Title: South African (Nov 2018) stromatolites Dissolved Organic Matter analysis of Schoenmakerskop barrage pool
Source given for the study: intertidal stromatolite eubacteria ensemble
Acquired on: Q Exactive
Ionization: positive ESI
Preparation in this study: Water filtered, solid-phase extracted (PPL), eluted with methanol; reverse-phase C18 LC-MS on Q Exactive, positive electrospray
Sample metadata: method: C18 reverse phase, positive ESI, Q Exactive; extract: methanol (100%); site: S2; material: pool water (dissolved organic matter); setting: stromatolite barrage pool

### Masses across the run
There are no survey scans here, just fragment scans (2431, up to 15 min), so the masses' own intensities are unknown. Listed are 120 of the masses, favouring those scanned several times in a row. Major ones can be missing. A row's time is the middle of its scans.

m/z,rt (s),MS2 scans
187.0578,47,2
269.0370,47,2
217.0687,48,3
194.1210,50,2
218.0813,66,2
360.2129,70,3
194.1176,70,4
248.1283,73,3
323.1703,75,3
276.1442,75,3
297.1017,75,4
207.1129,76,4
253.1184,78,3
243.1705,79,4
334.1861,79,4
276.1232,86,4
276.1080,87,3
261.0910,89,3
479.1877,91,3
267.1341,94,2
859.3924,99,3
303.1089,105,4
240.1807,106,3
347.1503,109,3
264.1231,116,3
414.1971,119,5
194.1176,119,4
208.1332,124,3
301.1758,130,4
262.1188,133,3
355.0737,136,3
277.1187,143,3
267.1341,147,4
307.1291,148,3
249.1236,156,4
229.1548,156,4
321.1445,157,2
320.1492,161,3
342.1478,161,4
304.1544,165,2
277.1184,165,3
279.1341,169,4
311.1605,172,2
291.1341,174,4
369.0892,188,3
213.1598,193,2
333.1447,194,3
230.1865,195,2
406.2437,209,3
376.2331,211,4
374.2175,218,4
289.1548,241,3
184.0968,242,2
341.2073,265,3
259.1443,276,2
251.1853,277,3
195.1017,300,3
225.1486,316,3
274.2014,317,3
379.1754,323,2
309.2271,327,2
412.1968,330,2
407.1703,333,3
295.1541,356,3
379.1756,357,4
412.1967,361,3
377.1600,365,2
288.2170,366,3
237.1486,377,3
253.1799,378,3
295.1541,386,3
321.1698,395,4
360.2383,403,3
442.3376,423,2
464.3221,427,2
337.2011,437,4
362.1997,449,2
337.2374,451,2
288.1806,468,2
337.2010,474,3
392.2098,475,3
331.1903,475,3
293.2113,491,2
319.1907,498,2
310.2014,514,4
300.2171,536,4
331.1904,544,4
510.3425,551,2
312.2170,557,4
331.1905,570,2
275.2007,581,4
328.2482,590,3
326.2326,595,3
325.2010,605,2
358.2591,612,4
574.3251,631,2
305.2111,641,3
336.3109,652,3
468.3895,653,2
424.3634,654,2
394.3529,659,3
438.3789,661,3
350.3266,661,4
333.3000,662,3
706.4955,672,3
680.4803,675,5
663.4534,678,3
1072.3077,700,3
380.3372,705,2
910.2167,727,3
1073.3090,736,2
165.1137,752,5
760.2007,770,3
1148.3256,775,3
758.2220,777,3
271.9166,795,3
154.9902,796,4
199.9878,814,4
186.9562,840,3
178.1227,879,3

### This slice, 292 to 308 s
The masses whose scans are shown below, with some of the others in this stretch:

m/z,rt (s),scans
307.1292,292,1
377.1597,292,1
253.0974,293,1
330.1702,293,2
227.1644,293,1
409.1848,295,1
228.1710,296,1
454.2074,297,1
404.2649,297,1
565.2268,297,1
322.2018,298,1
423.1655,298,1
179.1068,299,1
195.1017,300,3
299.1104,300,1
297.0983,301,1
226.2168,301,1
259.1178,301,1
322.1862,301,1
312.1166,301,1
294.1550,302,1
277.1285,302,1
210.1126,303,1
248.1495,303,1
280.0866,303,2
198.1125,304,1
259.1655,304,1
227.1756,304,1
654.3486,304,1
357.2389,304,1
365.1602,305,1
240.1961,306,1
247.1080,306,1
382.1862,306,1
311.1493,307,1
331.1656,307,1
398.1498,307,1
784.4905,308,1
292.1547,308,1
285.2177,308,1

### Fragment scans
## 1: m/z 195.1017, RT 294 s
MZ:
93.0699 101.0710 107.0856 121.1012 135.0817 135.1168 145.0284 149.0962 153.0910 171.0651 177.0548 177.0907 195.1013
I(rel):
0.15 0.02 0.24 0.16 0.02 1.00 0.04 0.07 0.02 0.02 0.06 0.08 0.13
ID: The ion is C11H15O3+.
Peak assignments:
- 93.0699 = C7H9+ (loss of C4H6O3)
- 107.0856 = C8H11+ (loss of C3H4O3)
- 149.0962 = C10H13O+ (loss of CH2O2)
- 177.0907 = C11H13O2+ (loss of H2O)
- 195.1013 = precursor

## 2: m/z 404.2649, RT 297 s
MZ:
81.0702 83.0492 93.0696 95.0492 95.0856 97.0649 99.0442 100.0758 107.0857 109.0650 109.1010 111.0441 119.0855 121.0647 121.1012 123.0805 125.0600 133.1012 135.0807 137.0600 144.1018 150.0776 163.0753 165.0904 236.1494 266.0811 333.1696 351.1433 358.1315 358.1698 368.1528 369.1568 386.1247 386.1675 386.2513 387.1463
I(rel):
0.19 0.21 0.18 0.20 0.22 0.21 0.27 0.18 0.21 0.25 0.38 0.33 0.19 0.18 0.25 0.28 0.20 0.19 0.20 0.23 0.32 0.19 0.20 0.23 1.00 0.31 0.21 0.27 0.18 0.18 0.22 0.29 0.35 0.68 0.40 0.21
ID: Best ion formula, uncertain: C20H38NO7+.
Peak assignments:
- 81.0702 = C6H9+
- 83.0492 = C5H7O+
- 93.0696 = C7H9+
- 95.0492 = C6H7O+
- 95.0856 = C7H11+
- 97.0649 = C6H9O+
- 99.0442 = C5H7O2+
- 107.0857 = C8H11+
- 109.0650 = C7H9O+
- 109.1010 = C8H13+
- 111.0441 = C6H7O2+
- 119.0855 = C9H11+
- 121.0647 = C8H9O+
- 123.0805 = C8H11O+
- 125.0600 = C7H9O2+
- 133.1012 = C10H13+
- 135.0807 = C9H11O+
- 137.0600 = C8H9O2+
- 163.0753 = C10H11O2+
- 165.0904 = C10H13O2+
- 236.1494 = C10H22NO5+ (loss of C10H16O2)

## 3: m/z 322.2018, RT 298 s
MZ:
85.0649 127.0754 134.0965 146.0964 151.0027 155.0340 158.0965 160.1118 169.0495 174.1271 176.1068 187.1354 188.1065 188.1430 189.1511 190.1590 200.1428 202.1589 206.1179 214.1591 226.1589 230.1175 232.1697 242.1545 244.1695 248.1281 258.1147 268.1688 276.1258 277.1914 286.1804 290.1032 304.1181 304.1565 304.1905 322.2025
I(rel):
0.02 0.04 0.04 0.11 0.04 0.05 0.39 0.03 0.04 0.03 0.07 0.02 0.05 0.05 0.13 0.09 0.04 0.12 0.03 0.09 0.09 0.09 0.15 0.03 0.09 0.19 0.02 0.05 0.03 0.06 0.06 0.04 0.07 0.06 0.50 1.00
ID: The ion is C18H28NO4+.
Peak assignments:
- 85.0649 = C5H9O+
- 127.0754 = C7H11O2+ (loss of C11H17NO2)
- 134.0965 = C9H12N+ (loss of C9H16O4)
- 146.0964 = C10H12N+ (loss of C8H16O4)
- 155.0340 = C7H7O4+ (loss of C11H21N)
- 158.0965 = C11H12N+ (loss of C7H16O4)
- 160.1118 = C11H14N+ (loss of C7H14O4)
- 169.0495 = C8H9O4+ (loss of C10H19N)
- 174.1271 = C12H16N+ (loss of C6H12O4)
- 176.1068 = C11H14NO+ (loss of C7H14O3)
- 188.1065 = C12H14NO+ (loss of C6H14O3)
- 188.1430 = C13H18N+ (loss of C5H10O4)
- 189.1511 = C13H19N+•
- 190.1590 = C13H20N+ (loss of C5H8O4)
- 200.1428 = C14H18N+ (loss of C4H10O4)
- 202.1589 = C14H20N+ (loss of C4H8O4)
- 206.1179 = C12H16NO2+ (loss of C6H12O2)
- 214.1591 = C15H20N+ (loss of C3H8O4)
- 226.1589 = C16H20N+
- 232.1697 = C15H22NO+ (loss of C3H6O3)
- 242.1545 = C16H20NO+
- 244.1695 = C16H22NO+ (loss of C2H6O3)
- 248.1281 = C14H18NO3+ (loss of C4H10O)
- 268.1688 = C18H22NO+ (loss of 3 H2O)
- 286.1804 = C18H24NO2+ (loss of 2 H2O)
- 304.1905 = C18H26NO3+ (loss of H2O)
- 322.2025 = precursor

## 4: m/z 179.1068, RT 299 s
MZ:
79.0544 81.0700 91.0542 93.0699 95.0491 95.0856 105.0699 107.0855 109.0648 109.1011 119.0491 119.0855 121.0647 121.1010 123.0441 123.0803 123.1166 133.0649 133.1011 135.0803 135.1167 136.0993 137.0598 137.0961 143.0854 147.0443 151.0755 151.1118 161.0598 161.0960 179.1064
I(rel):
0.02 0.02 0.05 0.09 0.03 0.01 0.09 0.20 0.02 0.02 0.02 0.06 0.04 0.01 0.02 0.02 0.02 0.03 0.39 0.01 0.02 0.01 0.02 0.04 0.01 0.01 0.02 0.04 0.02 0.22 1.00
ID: The ion is C11H15O2+.
Peak assignments:
- 79.0544 = C6H7+ (loss of C5H8O2)
- 81.0700 = C6H9+ (loss of C5H6O2)
- 91.0542 = C7H7+ (loss of C4H8O2)
- 93.0699 = C7H9+ (loss of C4H6O2)
- 95.0491 = C6H7O+ (loss of C5H8O)
- 105.0699 = C8H9+ (loss of C3H6O2)
- 107.0855 = C8H11+ (loss of C3H4O2)
- 109.0648 = C7H9O+ (loss of C4H6O)
- 109.1011 = C8H13+ (loss of C3H2O2)
- 119.0491 = C8H7O+ (loss of C3H8O)
- 119.0855 = C9H11+ (loss of C2H4O2)
- 121.0647 = C8H9O+ (loss of C3H6O)
- 123.0803 = C8H11O+ (loss of C3H4O)
- 123.1166 = C9H15+ (loss of C2O2)
- 133.0649 = C9H9O+ (loss of C2H6O)
- 133.1011 = C10H13+ (loss of CH2O2)
- 135.1167 = C10H15+ (loss of CO2)
- 137.0598 = C8H9O2+ (loss of C3H6)
- 137.0961 = C9H13O+ (loss of C2H2O)
- 151.0755 = C9H11O2+ (loss of C2H4)
- 151.1118 = C10H15O+ (loss of CO)
- 161.0960 = C11H13O+ (loss of H2O)
- 179.1064 = precursor

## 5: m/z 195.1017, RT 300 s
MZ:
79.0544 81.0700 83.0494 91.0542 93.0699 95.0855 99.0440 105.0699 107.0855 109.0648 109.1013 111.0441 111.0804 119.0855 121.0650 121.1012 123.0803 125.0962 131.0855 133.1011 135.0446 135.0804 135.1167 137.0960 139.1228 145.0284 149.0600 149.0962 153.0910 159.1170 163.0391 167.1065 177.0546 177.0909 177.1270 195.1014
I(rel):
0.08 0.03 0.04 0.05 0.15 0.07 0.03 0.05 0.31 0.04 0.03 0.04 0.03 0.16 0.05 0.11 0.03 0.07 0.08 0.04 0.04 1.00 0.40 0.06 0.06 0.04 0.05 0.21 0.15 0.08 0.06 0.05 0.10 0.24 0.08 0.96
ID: The ion is C11H15O3+.
Peak assignments:
- 79.0544 = C6H7+ (loss of C5H8O3)
- 91.0542 = C7H7+ (loss of C4H8O3)
- 93.0699 = C7H9+ (loss of C4H6O3)
- 95.0855 = C7H11+ (loss of C4H4O3)
- 105.0699 = C8H9+ (loss of C3H6O3)
- 107.0855 = C8H11+ (loss of C3H4O3)
- 109.0648 = C7H9O+ (loss of C4H6O2)
- 119.0855 = C9H11+ (loss of C2H4O3)
- 121.0650 = C8H9O+ (loss of C3H6O2)
- 125.0962 = C8H13O+ (loss of C3H2O2)
- 131.0855 = C10H11+ (loss of CH2O2 + H2O)
- 135.0446 = C8H7O2+ (loss of C3H8O)
- 135.0804 = C9H11O+ (loss of C2H4O2)
- 137.0960 = C9H13O+ (loss of C2H2O2)
- 149.0600 = C9H9O2+ (loss of C2H6O)
- 149.0962 = C10H13O+ (loss of CH2O2)
- 153.0910 = C9H13O2+ (loss of C2H2O)
- 167.1065 = C10H15O2+ (loss of CO)
- 177.0909 = C11H13O2+ (loss of H2O)
- 195.1014 = precursor

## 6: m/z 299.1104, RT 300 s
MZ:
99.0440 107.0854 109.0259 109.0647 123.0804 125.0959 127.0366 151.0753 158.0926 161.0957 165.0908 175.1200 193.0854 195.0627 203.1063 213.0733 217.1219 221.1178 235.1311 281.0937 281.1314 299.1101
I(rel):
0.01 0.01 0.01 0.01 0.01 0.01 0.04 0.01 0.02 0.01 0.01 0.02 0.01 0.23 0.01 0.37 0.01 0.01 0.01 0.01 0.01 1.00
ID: C12H20NaO7+; most likely C12H20O7 as [M+Na]+. No structure assigned.
Peak assignments:
- 127.0366 = C4H8NaO3+ (loss of C8H12O4)
- 195.0627 = C8H12NaO4+ (loss of C4H8O3)
- 213.0733 = C8H14NaO5+ (loss of C4H6O2)
- 299.1101 = precursor
Candidates for C12H20O7 [M+Na]+, with the chance of each:
- 0.49 3R-[3R-(3R-Hydroxybutyryloxy)-butyryloxy)buteric acid, CC(O)CC(=O)OC(C)CC(=O)OC(C)CC(=O)O
- 0.51 not listed

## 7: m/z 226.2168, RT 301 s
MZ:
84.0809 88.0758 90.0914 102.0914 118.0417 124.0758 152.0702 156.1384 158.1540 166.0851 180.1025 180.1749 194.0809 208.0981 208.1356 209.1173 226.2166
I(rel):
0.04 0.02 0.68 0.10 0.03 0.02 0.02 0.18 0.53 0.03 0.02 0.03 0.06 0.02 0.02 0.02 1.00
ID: The ion is C14H28NO+.
Peak assignments:
- 84.0809 = C5H10N+ (loss of C9H18O)
- 90.0914 = C4H12NO+ (loss of C10H16)
- 102.0914 = C5H12NO+ (loss of C9H16)
- 156.1384 = C9H18NO+ (loss of C5H10)
- 158.1540 = C9H20NO+ (loss of C5H8)
- 180.1749 = C12H22N+ (loss of C2H6O)
- 226.2166 = precursor

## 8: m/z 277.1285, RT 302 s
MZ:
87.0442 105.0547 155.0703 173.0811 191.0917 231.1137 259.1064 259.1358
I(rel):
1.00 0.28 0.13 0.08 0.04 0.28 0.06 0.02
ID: Elutes with scan 6, and together they fit one molecule, C12H20O7, as [M+Na]+ there and [M+H]+ here. Tentatively 3R-[3R-(3R-Hydroxybutyryloxy)-butyryloxy)buteric acid, CC(O)CC(=O)OC(C)CC(=O)OC(C)CC(=O)O or a related isomer (C12H20O7, [M+H]+).
Peak assignments:
- 87.0442 = C4H7O2+ (loss of C8H14O5)
- 105.0547 = C4H9O3+ (loss of C8H12O4)
- 155.0703 = C8H11O3+ (loss of C4H10O4)
- 173.0811 = C8H13O4+ (loss of C4H8O3)
- 191.0917 = C8H15O5+ (loss of C4H6O2)
Candidates for C12H20O7 [M+H]+, with the chance of each:
- 0.37 3R-[3R-(3R-Hydroxybutyryloxy)-butyryloxy)buteric acid, CC(O)CC(=O)OC(C)CC(=O)OC(C)CC(=O)O
- 0.63 not listed

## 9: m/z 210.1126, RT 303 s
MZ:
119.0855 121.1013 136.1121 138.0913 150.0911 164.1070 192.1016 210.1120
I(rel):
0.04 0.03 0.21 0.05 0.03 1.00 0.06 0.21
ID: C11H16NO3+; most likely C11H15NO3 as [M+H]+. No structure assigned.
Peak assignments:
- 136.1121 = C9H14N+ (loss of C2H2O3)
- 138.0913 = C8H12NO+ (loss of C3H4O2)
- 164.1070 = C10H14NO+ (loss of CH2O2)
- 192.1016 = C11H14NO2+ (loss of H2O)
- 210.1120 = precursor

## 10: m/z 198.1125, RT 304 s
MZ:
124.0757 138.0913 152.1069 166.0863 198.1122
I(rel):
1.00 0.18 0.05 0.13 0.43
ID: C10H16NO3+; most likely C10H15NO3 as [M+H]+. No structure assigned.
Peak assignments:
- 124.0757 = C7H10NO+ (loss of C3H6O2)
- 138.0913 = C8H12NO+ (loss of C2H4O2)
- 152.1069 = C9H14NO+ (loss of CH2O2)
- 166.0863 = C9H12NO2+ (loss of CH4O)
- 198.1122 = precursor

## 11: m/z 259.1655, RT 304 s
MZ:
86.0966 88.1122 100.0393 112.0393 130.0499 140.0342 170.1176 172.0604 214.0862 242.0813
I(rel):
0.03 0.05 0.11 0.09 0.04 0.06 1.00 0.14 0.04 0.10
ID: C12H23N2O4+; most likely C12H22N2O4 as [M+H]+. No structure assigned.
Peak assignments:
- 88.1122 = C5H14N+ (loss of C7H9NO4)
- 100.0393 = C4H6NO2+ (loss of C8H17NO2)
- 112.0393 = C5H6NO2+ (loss of C7H17NO2)
- 140.0342 = C6H6NO3+
- 170.1176 = C9H16NO2+ (loss of C3H7NO2)
- 172.0604 = C7H10NO4+ (loss of C5H13N)
Candidates for C12H22N2O4 [M+H]+, with the chance of each:
- 0.23 CC(C)CCNC(=O)CCC(=O)NC(C)C(=O)O
- 0.18 2-[[4-oxo-4-(pentylamino)butanoyl]amino]propanoic acid, CCCCCNC(=O)CCC(=O)NC(C)C(=O)O
- 0.59 not listed

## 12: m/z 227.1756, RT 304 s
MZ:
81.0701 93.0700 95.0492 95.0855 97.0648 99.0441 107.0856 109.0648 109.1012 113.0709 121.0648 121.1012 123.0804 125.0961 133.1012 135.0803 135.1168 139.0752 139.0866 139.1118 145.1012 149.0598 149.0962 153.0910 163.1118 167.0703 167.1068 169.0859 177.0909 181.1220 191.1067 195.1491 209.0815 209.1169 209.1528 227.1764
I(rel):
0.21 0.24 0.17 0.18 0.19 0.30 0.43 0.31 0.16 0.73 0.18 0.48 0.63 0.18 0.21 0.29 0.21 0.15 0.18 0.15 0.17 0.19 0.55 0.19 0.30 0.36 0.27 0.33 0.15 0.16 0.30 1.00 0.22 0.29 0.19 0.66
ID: C12H23N2O2+; most likely C12H22N2O2 as [M+H]+. No structure assigned.
Peak assignments:
- 81.0701 = C6H9+ (loss of C6H14N2O2)
- 93.0700 = C7H9+ (loss of C5H14N2O2)
- 95.0492 = C6H7O+ (loss of C6H16N2O)
- 95.0855 = C7H11+ (loss of C5H12N2O2)
- 97.0648 = C6H9O+ (loss of C6H14N2O)
- 99.0441 = C5H7O2+ (loss of C7H16N2)
- 107.0856 = C8H11+ (loss of C4H12N2O2)
- 109.0648 = C7H9O+ (loss of C5H14N2O)
- 109.1012 = C8H13+ (loss of C4H10N2O2)
- 113.0709 = C5H9N2O+ (loss of C7H14O)
- 121.0648 = C8H9O+
- 123.0804 = C8H11O+ (loss of C4H12N2O)
- 125.0961 = C8H13O+ (loss of C4H10N2O)
- 133.1012 = C10H13+
- 135.0803 = C9H11O+
- 135.1168 = C10H15+ (loss of C2H8N2O2)
- 139.0752 = C8H11O2+ (loss of C4H12N2)
- 139.0866 = C7H11N2O+ (loss of C5H12O)
- 139.1118 = C9H15O+ (loss of C3H8N2O)
- 145.1012 = C11H13+
- 149.0962 = C10H13O+
- 153.0910 = C9H13O2+ (loss of C3H10N2)
- 163.1118 = C11H15O+
- 167.1068 = C10H15O2+ (loss of C2H8N2)
- 181.1220 = C11H17O2+ (loss of CH6N2)
- 195.1491 = C11H19N2O+ (loss of CH4O)
- 227.1764 = precursor

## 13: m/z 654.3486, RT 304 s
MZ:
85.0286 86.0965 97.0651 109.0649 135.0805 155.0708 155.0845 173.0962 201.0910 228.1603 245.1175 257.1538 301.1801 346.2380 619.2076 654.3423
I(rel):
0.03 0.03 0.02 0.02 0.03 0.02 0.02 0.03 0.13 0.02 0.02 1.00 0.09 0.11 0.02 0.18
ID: Formula candidates: C33H52NO12+, score 0.68. If right, neutral C33H48O12, [M+NH4]+. Assuming C33H52NO12+: fragment formulas: 346.2380 C21H32NO3+, 301.1801 C19H25O3+, 257.1538 C17H21O2+, 201.0910 C13H13O2+.

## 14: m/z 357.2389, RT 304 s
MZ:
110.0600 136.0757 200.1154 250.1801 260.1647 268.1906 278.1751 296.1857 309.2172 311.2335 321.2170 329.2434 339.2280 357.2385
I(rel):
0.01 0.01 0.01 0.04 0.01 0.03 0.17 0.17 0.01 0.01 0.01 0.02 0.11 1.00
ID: The ion is C18H33N2O5+.
Peak assignments:
- 110.0600 = C6H8NO+
- 136.0757 = C8H10NO+
- 250.1801 = C15H24NO2+ (loss of C3H9NO3)
- 268.1906 = C15H26NO3+ (loss of C3H7NO2)
- 278.1751 = C16H24NO3+
- 296.1857 = C16H26NO4+ (loss of C2H7NO)
- 309.2172 = C17H29N2O3+ (loss of CH4O2)
- 321.2170 = C18H29N2O3+ (loss of 2 H2O)
- 329.2434 = C17H33N2O4+ (loss of CO)
- 339.2280 = C18H31N2O4+ (loss of H2O)
- 357.2385 = precursor

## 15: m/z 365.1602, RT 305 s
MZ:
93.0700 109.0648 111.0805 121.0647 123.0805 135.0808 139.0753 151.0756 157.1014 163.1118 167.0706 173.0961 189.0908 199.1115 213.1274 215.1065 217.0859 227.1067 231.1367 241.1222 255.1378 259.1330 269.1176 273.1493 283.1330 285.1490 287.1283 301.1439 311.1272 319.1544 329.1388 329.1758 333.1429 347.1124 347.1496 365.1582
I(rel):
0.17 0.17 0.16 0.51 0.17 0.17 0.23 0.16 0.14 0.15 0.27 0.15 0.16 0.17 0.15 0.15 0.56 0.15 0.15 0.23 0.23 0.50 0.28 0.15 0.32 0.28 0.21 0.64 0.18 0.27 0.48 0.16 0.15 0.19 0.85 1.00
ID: C19H25O7+; most likely C19H24O7 as [M+H]+. No structure assigned.
Peak assignments:
- 93.0700 = C7H9+
- 109.0648 = C7H9O+
- 111.0805 = C7H11O+
- 121.0647 = C8H9O+
- 123.0805 = C8H11O+
- 135.0808 = C9H11O+
- 139.0753 = C8H11O2+
- 151.0756 = C9H11O2+
- 157.1014 = C12H13+
- 163.1118 = C11H15O+
- 167.0706 = C9H11O3+ (loss of C10H14O4)
- 173.0961 = C12H13O+ (loss of C7H12O6)
- 189.0908 = C12H13O2+ (loss of C7H12O5)
- 199.1115 = C14H15O+ (loss of C5H10O6)
- 213.1274 = C15H17O+ (loss of C4H8O6)
- 215.1065 = C14H15O2+ (loss of C5H10O5)
- 217.0859 = C13H13O3+ (loss of C6H12O4)
- 227.1067 = C15H15O2+ (loss of C4H10O5)
- 241.1222 = C16H17O2+ (loss of C3H8O5)
- 255.1378 = C17H19O2+ (loss of C2H6O5)
- 259.1330 = C16H19O3+ (loss of C3H6O4)
- 269.1176 = C17H17O3+
- 273.1493 = C17H21O3+ (loss of C2H4O4)
- 283.1330 = C18H19O3+
- 285.1490 = C18H21O3+ (loss of CH4O4)
- 287.1283 = C17H19O4+ (loss of C2H6O3)
- 301.1439 = C18H21O4+ (loss of CH2O2 + H2O)
- 311.1272 = C19H19O4+ (loss of 3 H2O)
- 319.1544 = C18H23O5+ (loss of CH2O2)
- 329.1388 = C19H21O5+ (loss of 2 H2O)
- 347.1496 = C19H23O6+ (loss of H2O)
- 365.1582 = precursor

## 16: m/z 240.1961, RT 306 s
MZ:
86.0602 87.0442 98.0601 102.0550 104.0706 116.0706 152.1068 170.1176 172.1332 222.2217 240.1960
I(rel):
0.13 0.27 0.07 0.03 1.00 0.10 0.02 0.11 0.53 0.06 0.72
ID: The ion is C14H26NO2+.
Peak assignments:
- 86.0602 = C4H8NO+ (loss of C10H18O)
- 87.0442 = C4H7O2+ (loss of C10H19N)
- 98.0601 = C5H8NO+ (loss of C9H18O)
- 104.0706 = C4H10NO2+ (loss of C10H16)
- 116.0706 = C5H10NO2+ (loss of C9H16)
- 170.1176 = C9H16NO2+ (loss of C5H10)
- 172.1332 = C9H18NO2+ (loss of C5H8)
- 240.1960 = precursor

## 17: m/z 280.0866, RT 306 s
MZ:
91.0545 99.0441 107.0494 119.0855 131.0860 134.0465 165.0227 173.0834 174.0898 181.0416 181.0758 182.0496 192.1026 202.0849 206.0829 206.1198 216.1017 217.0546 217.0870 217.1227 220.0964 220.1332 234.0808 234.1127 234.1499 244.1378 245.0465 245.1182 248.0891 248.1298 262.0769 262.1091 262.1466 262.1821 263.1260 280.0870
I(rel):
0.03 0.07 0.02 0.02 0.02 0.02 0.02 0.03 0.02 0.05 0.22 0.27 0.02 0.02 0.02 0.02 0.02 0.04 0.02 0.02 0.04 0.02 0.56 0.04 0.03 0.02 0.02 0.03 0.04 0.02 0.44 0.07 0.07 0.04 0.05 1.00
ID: C11H14N5O2S+; most likely C11H13N5O2S as [M+H]+. No structure assigned. Likely class: Imidazopyrimidines.
Peak assignments:
- 91.0545 = C7H7+ (loss of C4H7N5O2S)
- 99.0441 = C5H7O2+ (loss of C6H7N5S)
- 165.0227 = C6H5N4S+ (loss of C5H9NO2)
- 182.0496 = C6H8N5S+ (loss of C5H6O2)
- 217.0546 = C10H9N4S+ (loss of CH5NO2)
- 234.0808 = C10H12N5S+ (loss of CH2O2)
- 280.0870 = precursor
Candidates for C11H13N5O2S [M+H]+, with the chance of each:
- 0.22 CSc1nc(NCC=C(C)C(=O)O)c2[nH]cnc2n1 (in silico)
- 0.78 not listed

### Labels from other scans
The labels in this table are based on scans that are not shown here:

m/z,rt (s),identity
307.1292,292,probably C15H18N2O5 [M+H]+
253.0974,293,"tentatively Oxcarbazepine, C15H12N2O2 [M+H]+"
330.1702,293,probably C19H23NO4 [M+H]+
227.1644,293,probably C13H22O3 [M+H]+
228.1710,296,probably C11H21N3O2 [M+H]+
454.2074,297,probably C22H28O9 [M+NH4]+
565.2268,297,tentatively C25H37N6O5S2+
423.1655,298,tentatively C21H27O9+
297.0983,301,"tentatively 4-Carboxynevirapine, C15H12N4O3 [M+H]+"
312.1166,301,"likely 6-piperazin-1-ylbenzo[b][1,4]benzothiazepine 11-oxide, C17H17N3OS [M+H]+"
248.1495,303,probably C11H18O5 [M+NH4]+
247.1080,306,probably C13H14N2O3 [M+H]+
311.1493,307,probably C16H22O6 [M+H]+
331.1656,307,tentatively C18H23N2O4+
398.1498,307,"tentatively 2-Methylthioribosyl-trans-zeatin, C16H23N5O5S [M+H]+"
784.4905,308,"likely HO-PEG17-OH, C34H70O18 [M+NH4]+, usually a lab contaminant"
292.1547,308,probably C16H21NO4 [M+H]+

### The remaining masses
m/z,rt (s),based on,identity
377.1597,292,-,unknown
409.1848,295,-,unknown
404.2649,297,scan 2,tentatively C20H38NO7+
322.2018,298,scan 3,C18H28NO4+
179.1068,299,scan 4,C11H15O2+
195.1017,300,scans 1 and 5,C11H15O3+
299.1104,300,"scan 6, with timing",probably [M+Na]+ of the molecule that gives 277.1285 (C12H20O7)
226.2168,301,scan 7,C14H28NO+
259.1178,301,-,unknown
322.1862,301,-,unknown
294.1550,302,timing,probably [M+NH4]+ of the molecule that gives 277.1285 (C12H20O7)
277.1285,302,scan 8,"tentatively 3R-[3R-(3R-Hydroxybutyryloxy)-butyryloxy)buteric acid or an isomer, C12H20O7 [M+H]+"
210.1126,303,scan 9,probably C11H15NO3 [M+H]+
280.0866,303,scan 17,probably C11H13N5O2S [M+H]+
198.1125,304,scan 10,probably C10H15NO3 [M+H]+
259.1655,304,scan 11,probably C12H22N2O4 [M+H]+
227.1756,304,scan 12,probably C12H22N2O2 [M+H]+
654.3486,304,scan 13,unknown
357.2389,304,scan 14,C18H33N2O5+
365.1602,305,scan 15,probably C19H24O7 [M+H]+
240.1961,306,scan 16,C14H26NO2+
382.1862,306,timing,probably [M+NH4]+ of the molecule that gives 365.1602 (C19H24O7)
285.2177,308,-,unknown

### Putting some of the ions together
- At 302 s, 3 masses probably come from one molecule, tentatively 3R-[3R-(3R-Hydroxybutyryloxy)-butyryloxy)buteric acid or an isomer (C12H20O7): 277.1285 [M+H]+, 299.1104 [M+Na]+ and 294.1550 [M+NH4]+.
- At 305 s, 2 masses probably come from one molecule, C19H24O7: 365.1602 [M+H]+ and 382.1862 [M+NH4]+.